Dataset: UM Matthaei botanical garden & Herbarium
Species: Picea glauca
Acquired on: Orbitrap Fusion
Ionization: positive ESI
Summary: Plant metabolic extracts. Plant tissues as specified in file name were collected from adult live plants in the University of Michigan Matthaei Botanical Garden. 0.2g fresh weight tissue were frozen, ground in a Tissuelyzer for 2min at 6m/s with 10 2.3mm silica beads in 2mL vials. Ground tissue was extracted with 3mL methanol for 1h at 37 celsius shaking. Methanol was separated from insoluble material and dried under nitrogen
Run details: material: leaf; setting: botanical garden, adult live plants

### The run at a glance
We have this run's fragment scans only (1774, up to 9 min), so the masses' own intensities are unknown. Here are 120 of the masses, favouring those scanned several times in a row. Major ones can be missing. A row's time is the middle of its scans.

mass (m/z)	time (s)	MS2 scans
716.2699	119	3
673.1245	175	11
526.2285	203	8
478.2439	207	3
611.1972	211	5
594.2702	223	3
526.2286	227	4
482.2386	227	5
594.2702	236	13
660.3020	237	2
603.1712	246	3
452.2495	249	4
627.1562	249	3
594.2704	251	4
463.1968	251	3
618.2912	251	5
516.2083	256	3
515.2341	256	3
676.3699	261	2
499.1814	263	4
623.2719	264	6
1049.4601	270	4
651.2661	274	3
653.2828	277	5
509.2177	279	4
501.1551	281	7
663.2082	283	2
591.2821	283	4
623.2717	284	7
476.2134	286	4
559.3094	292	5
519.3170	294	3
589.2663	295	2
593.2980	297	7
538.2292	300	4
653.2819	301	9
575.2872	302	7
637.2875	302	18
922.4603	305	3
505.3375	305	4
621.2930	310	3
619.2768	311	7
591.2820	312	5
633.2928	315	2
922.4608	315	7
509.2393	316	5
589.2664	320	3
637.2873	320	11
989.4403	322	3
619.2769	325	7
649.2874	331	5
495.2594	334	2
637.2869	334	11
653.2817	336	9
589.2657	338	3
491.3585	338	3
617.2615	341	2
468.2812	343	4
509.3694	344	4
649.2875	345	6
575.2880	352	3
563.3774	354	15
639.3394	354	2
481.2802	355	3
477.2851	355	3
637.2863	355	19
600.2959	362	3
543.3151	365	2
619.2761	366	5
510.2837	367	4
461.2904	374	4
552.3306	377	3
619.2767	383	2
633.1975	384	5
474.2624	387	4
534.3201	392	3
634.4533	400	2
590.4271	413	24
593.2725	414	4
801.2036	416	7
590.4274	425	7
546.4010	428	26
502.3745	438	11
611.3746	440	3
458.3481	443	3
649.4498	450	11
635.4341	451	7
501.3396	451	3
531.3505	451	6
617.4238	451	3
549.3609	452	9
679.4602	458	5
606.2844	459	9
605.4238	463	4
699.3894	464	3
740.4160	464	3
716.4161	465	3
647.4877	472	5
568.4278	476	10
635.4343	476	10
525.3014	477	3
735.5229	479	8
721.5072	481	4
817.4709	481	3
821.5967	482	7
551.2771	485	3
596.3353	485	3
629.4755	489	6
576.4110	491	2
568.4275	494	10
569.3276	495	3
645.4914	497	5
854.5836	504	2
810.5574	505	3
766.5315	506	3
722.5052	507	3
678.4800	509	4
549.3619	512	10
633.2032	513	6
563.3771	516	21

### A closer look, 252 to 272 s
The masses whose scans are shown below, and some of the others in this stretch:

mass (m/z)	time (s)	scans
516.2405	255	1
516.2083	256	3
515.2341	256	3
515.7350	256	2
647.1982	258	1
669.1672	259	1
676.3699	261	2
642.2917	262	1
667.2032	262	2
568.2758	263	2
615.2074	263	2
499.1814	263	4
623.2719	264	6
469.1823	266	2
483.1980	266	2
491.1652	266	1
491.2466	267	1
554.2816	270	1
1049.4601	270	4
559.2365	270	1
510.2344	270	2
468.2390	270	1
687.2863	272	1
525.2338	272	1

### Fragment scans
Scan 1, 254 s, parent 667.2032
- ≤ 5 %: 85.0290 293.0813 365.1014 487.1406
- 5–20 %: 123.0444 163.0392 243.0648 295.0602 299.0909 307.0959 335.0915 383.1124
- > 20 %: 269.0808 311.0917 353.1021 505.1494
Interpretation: Mass differences fit C6H10O5 to 505.1494. Fragments: 505.1494 C28H25O9+, 353.1021 C20H17O6+, 311.0917 C18H15O5+, 269.0808 C16H13O4+. Tentative composition C34H35O14+. Estimated probability 0.83.

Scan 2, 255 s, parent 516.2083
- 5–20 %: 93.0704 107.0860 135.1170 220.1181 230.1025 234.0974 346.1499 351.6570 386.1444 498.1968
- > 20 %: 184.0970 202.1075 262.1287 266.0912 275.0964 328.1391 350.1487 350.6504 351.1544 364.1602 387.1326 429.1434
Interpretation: Mass differences fit H2O to 498.1968. By mass alone: 135.1170 C10H15+, 107.0860 C8H11+, 93.0704 C7H9+.

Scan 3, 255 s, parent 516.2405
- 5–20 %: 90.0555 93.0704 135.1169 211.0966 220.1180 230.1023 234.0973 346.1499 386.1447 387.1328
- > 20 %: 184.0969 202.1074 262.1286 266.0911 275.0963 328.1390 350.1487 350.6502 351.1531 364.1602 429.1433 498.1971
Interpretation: By mass alone: 135.1169 C10H15+, 93.0704 C7H9+, 90.0555 C3H8NO2+.

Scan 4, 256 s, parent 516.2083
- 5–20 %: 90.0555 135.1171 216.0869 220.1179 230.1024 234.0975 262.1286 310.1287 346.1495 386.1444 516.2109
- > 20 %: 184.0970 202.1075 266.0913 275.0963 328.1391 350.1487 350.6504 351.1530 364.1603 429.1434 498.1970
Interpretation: Mass differences fit H2O to 498.1970. By mass alone: 135.1171 C10H15+, 90.0555 C3H8NO2+.

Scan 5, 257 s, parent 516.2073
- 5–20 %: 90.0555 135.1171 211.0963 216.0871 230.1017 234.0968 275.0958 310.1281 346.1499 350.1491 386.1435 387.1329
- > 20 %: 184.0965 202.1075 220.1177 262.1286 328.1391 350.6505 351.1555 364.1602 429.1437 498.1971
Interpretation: Mass differences fit H2O to 498.1971. By mass alone: 135.1171 C10H15+, 90.0555 C3H8NO2+.

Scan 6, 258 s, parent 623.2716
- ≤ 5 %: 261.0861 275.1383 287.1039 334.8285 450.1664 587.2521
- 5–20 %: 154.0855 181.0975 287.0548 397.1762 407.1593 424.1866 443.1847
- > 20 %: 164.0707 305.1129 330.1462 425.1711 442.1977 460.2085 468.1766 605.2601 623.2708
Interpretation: Mass differences fit H2O to 605.2601. Peaks explained: 605.2601 C32H37N4O8+, 468.1766 C24H26N3O7+, 425.1711 C23H25N2O6+, 164.0707 C9H10NO2+. Tentative composition C32H39N4O9+. Estimated probability 0.51.

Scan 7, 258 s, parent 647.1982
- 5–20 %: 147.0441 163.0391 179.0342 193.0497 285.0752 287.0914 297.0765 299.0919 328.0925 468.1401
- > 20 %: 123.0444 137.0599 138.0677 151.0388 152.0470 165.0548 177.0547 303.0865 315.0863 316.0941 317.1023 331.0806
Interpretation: Peaks explained: 315.0863 C17H15O6+, 303.0865 C16H15O6+, 177.0547 C10H9O3+, 165.0548 C9H9O3+, 137.0599 C8H9O2+, 123.0444 C7H7O2+. Tentative composition C31H35O15+. Estimated probability 0.58.

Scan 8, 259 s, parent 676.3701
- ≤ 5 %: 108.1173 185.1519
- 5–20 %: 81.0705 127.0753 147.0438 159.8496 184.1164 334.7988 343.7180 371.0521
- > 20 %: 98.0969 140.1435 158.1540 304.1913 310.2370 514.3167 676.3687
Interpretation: Mass differences fit C6H10O5 to 514.3167. By mass alone: 158.1540 C9H20NO+, 140.1435 C9H18N+, 98.0969 C6H12N+, 81.0705 C6H9+.

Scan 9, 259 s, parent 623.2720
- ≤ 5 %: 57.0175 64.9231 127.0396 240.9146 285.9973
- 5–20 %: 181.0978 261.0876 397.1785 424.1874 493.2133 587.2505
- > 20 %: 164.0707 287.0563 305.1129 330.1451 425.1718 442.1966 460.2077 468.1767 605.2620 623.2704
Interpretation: Mass differences fit H2O to 605.2620. Fragments: 605.2620 C32H37N4O8+, 468.1767 C24H26N3O7+, 442.1966 C23H28N3O6+, 425.1718 C23H25N2O6+, 330.1451 C17H20N3O4+, 164.0707 C9H10NO2+. Tentative composition C32H39N4O9+. Estimated probability 0.51.

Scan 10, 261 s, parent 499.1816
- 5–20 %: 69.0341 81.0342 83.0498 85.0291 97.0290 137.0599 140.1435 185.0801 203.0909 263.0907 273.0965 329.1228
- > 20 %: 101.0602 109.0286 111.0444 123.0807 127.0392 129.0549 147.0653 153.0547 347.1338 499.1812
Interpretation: Tentative composition C23H31O12+. Estimated probability 0.77.

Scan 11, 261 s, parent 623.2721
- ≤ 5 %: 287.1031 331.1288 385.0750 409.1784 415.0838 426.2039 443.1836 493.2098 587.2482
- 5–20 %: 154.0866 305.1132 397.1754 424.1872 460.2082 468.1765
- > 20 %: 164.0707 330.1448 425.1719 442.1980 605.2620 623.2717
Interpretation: Mass differences fit H2O to 605.2620. Peaks explained: 605.2620 C32H37N4O8+, 442.1980 C23H28N3O6+, 164.0707 C9H10NO2+. Tentative composition C32H39N4O9+. Estimated probability 0.51.

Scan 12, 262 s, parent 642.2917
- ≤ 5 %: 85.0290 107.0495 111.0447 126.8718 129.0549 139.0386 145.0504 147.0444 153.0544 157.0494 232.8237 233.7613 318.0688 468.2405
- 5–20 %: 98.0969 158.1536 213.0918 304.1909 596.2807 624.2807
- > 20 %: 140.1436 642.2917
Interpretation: Mass differences fit H2O to 624.2807. Candidate ion formulas, none certain: C34H44NO11+ 0.73; C32H45NNaO11+ 0.14. If C34H44NO11+: fragments: 140.1436 C9H18N+, 98.0969 C6H12N+.

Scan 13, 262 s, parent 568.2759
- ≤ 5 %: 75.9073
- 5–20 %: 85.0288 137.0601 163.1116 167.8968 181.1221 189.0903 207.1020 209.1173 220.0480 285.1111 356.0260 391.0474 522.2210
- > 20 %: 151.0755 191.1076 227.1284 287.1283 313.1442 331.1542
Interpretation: Fragment formulas: 331.1542 C19H23O5+, 313.1442 C19H21O4+, 287.1283 C17H19O4+, 151.0755 C9H11O2+. Likely formula C28H38O11 ([M+NH4]+, ion C28H42NO11+). Estimated probability 0.86.

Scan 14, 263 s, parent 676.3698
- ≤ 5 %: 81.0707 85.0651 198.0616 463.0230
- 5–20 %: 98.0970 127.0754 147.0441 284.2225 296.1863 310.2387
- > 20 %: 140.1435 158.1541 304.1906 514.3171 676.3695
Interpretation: Mass differences fit C6H10O5 to 514.3171. Candidate ion formulas, none certain: C36H54NO11+ 0.51. If C36H54NO11+: assigned product ions: 514.3171 C30H44NO6+, 310.2387 C18H32NO3+, 304.1906 C18H26NO3+, 158.1541 C9H20NO+.

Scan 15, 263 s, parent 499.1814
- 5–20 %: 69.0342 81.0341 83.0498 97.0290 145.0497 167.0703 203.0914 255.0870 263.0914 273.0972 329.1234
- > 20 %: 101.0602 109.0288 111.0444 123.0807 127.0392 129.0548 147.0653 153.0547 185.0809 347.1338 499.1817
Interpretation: Peaks explained: 153.0547 C8H9O3+, 147.0653 C6H11O4+, 129.0548 C6H9O3+, 111.0444 C6H7O2+. Tentative composition C23H31O12+. Estimated probability 0.77.

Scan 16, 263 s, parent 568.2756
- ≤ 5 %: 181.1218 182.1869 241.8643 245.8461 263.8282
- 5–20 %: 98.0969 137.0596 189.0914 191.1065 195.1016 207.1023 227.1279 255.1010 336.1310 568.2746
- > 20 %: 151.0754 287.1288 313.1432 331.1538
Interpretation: Fragment formulas: 331.1538 C19H23O5+, 313.1432 C19H21O4+, 287.1288 C17H19O4+. Likely formula C28H38O11 ([M+NH4]+, ion C28H42NO11+). Estimated probability 0.88.

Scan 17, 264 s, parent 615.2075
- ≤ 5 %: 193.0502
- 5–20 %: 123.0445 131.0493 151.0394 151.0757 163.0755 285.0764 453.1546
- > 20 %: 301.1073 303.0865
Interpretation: Fragments: 453.1546 C25H25O8+, 303.0865 C16H15O6+, 301.1073 C17H17O5+. Likely formula C31H34O13 ([M+H]+, ion C31H35O13+). Estimated probability 0.99.

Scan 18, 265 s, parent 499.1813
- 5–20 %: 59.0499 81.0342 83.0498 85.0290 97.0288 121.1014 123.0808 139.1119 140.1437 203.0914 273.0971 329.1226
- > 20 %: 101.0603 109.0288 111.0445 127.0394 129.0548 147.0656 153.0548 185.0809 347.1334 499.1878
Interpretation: Assigned product ions: 153.0548 C8H9O3+, 129.0548 C6H9O3+, 111.0445 C6H7O2+. Tentative composition C23H31O12+. Estimated probability 0.77.

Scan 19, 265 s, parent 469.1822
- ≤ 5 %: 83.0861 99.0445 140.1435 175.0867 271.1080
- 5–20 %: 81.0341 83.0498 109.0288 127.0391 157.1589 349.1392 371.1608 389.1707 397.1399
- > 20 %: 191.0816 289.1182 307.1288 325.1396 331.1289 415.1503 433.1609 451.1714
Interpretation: Mass differences fit H2O to 451.1714, 2 H2O to 433.1609, 3 H2O to 415.1503, C6H10O5 to 307.1288. Tentative composition C21H29N2O10+. Estimated probability 0.85.

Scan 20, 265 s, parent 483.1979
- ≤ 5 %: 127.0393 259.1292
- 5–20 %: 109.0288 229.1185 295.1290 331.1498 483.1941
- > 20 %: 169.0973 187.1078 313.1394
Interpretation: By mass alone: 109.0288 C6H5O2+. Candidate ion formulas, none certain: C22H31N2O10+ 0.54; C23H35N2O5S2+ 0.11. Top candidate: [M+H]+ of C22H30N2O10.

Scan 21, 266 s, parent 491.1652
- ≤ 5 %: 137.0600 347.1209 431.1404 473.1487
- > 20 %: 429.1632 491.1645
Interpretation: Tentative composition C21H33KNaO9+. Another ion of the same compound would help confirm this. Estimated probability 0.52.

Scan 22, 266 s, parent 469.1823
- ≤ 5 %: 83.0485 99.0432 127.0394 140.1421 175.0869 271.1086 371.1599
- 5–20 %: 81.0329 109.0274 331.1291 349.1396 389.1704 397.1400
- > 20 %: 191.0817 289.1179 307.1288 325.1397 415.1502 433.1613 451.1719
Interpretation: Mass differences fit H2O to 451.1719, 2 H2O to 433.1613, 3 H2O to 415.1502, C6H10O5 to 307.1288. Fragments: 415.1502 C21H23N2O7+, 325.1397 C15H21N2O6+, 307.1288 C15H19N2O5+, 191.0817 C10H11N2O2+. Tentative composition C21H29N2O10+. Estimated probability 0.85.

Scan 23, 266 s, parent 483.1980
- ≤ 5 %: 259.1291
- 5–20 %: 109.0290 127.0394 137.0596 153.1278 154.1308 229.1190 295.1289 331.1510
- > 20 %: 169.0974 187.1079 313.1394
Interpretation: Tentative composition C22H31N2O10+. Another ion of the same compound would help confirm this. Estimated probability 0.64.

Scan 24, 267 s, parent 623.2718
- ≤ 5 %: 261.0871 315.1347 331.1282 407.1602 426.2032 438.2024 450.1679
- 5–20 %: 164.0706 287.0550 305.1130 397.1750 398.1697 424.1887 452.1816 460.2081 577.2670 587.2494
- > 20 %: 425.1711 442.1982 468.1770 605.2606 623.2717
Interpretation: Fragments: 605.2606 C32H37N4O8+, 425.1711 C23H25N2O6+. Likely formula C32H38N4O9 ([M+H]+, ion C32H39N4O9+). Estimated probability 0.95.

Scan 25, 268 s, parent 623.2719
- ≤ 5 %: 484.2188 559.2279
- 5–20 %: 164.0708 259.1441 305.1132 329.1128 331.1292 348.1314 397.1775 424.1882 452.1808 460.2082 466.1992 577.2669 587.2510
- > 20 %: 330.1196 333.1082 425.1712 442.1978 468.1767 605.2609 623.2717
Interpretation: Assigned ions: 605.2609 C32H37N4O8+, 468.1767 C24H26N3O7+, 425.1712 C23H25N2O6+. Likely formula C32H38N4O9 ([M+H]+, ion C32H39N4O9+). Estimated probability 0.93.

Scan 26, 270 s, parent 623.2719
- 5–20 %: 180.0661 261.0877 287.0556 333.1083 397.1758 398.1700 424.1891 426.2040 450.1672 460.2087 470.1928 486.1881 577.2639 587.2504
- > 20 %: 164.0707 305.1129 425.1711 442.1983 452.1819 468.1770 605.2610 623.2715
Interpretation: Peaks explained: 605.2610 C32H37N4O8+, 425.1711 C23H25N2O6+, 164.0707 C9H10NO2+. Likely formula C32H38N4O9 ([M+H]+, ion C32H39N4O9+). Estimated probability 0.95.

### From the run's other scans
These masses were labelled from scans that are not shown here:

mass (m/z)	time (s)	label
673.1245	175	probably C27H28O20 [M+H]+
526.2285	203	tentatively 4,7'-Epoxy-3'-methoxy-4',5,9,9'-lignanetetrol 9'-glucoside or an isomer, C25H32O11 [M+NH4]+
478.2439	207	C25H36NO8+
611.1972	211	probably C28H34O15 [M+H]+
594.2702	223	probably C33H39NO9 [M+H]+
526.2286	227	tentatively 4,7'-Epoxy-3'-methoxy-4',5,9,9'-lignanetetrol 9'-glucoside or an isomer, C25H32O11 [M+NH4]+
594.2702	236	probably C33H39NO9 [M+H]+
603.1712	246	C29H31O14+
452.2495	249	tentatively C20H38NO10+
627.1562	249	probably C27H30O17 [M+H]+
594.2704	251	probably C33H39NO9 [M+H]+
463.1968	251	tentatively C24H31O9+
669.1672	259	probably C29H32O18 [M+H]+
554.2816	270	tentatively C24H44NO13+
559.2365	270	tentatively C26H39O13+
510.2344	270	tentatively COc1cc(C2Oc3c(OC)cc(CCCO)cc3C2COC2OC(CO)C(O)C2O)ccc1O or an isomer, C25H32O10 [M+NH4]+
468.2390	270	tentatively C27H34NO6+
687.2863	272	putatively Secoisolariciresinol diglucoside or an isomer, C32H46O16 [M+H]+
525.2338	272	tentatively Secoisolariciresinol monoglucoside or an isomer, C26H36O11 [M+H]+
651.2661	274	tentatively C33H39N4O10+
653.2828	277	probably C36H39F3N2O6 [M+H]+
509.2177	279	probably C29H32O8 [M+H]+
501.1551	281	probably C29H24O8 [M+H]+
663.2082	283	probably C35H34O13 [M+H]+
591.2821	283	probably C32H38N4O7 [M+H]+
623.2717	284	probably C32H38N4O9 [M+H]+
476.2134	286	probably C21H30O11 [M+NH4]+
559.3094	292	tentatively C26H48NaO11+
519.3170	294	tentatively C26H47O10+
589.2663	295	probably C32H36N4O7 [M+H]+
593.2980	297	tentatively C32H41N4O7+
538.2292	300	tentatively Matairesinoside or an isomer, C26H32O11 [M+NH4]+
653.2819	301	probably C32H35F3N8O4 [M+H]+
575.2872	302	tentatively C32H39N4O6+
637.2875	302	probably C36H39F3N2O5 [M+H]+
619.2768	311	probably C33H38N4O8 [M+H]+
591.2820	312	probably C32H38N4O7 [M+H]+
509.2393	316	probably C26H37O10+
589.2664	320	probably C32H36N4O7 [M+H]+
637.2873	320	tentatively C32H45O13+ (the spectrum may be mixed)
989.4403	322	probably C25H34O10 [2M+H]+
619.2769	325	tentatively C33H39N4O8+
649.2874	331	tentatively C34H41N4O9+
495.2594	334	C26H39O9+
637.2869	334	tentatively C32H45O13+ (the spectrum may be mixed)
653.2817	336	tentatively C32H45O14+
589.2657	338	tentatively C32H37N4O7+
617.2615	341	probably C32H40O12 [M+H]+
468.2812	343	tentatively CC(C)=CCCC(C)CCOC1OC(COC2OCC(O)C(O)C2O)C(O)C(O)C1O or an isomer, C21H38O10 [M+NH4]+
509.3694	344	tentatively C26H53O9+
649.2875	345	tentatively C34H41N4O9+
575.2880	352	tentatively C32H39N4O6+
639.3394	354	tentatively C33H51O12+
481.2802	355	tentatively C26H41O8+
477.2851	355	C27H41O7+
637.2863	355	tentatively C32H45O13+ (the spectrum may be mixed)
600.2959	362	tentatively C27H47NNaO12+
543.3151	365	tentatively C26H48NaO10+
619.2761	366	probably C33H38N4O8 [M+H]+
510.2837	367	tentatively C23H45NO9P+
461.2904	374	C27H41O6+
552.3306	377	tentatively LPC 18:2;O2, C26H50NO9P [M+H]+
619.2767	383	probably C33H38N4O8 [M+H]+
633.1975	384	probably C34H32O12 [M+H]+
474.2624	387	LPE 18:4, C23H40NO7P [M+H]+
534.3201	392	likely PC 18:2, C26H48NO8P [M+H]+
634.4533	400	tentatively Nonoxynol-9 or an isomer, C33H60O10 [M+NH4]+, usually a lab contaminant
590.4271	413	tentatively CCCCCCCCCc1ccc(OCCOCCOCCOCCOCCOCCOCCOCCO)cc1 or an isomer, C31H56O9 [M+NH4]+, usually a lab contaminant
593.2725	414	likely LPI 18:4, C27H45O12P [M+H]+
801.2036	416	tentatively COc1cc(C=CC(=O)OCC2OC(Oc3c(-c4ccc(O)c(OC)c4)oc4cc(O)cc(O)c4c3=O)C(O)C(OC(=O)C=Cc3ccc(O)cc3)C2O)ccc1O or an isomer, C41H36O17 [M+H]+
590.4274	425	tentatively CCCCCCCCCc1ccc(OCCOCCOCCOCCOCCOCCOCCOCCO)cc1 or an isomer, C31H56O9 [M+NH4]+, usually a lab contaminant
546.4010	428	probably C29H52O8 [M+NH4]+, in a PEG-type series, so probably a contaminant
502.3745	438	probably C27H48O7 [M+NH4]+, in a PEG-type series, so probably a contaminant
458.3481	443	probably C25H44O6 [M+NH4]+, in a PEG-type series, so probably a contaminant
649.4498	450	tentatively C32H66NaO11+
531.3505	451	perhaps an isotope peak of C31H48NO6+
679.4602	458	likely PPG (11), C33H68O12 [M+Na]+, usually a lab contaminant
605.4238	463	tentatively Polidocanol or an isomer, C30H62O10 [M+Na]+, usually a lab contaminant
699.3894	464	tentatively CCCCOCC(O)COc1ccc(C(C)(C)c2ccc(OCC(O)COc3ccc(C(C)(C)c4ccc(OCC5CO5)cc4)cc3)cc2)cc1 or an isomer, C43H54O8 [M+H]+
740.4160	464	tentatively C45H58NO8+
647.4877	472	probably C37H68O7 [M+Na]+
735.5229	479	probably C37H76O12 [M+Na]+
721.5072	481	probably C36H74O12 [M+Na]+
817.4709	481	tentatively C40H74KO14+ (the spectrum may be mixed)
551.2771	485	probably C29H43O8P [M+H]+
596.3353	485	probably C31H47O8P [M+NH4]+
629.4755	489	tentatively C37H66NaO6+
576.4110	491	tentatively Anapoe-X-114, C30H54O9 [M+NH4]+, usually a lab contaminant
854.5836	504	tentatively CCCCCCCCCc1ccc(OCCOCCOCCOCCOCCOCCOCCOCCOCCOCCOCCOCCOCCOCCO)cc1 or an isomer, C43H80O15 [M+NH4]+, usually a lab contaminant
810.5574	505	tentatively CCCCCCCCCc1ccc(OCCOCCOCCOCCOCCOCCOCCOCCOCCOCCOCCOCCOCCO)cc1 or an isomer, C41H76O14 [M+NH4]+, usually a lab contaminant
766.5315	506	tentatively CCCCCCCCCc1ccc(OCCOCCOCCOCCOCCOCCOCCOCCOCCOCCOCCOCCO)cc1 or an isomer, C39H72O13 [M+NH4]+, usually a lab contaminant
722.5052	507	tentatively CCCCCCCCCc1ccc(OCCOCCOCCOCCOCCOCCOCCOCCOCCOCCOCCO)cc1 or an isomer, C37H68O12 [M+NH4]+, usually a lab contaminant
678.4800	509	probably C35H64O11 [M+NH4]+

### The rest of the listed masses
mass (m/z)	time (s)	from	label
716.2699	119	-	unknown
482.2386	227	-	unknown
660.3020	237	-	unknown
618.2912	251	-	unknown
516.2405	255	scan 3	unknown
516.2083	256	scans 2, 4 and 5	unknown
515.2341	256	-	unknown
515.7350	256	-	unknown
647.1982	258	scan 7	tentatively C31H35O15+
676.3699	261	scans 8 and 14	unknown
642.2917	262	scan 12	unknown
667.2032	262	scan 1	tentatively C34H35O14+
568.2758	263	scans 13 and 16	probably C28H38O11 [M+NH4]+
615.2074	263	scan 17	probably C31H34O13 [M+H]+
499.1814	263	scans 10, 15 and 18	tentatively C23H31O12+
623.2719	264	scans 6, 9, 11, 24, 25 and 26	probably C32H38N4O9 [M+H]+
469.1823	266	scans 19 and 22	tentatively C21H29N2O10+
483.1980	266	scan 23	tentatively C22H31N2O10+
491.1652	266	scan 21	tentatively C21H33KNaO9+
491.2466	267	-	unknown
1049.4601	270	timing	probably [2M+H]+ of the molecule that gives 525.2338 (tentatively Secoisolariciresinol monoglucoside or an isomer)
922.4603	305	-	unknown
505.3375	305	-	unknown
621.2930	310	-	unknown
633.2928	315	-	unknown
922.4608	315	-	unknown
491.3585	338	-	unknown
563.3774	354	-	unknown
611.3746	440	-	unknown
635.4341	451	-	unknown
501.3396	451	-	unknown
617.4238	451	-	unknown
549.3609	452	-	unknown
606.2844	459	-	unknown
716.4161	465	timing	probably [M+NH4]+ of the molecule that gives 699.3894 (C43H54O8)
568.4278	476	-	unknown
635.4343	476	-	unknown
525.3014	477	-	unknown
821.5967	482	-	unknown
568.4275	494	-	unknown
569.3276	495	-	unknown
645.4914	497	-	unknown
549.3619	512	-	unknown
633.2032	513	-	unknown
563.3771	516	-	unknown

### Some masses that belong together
- At 272 s, 2 masses probably come from one molecule, tentatively Secoisolariciresinol monoglucoside or an isomer (C26H36O11): 525.2338 [M+H]+ and 1049.4601 [2M+H]+.
- At 464 s, 2 masses probably come from one molecule, tentatively CCCCOCC(O)COc1ccc(C(C)(C)c2ccc(OCC(O)COc3ccc(C(C)(C)c4ccc(OCC5CO5)cc4)cc3)cc2)cc1 or an isomer (C43H54O8): 699.3894 [M+H]+ and 716.4161 [M+NH4]+.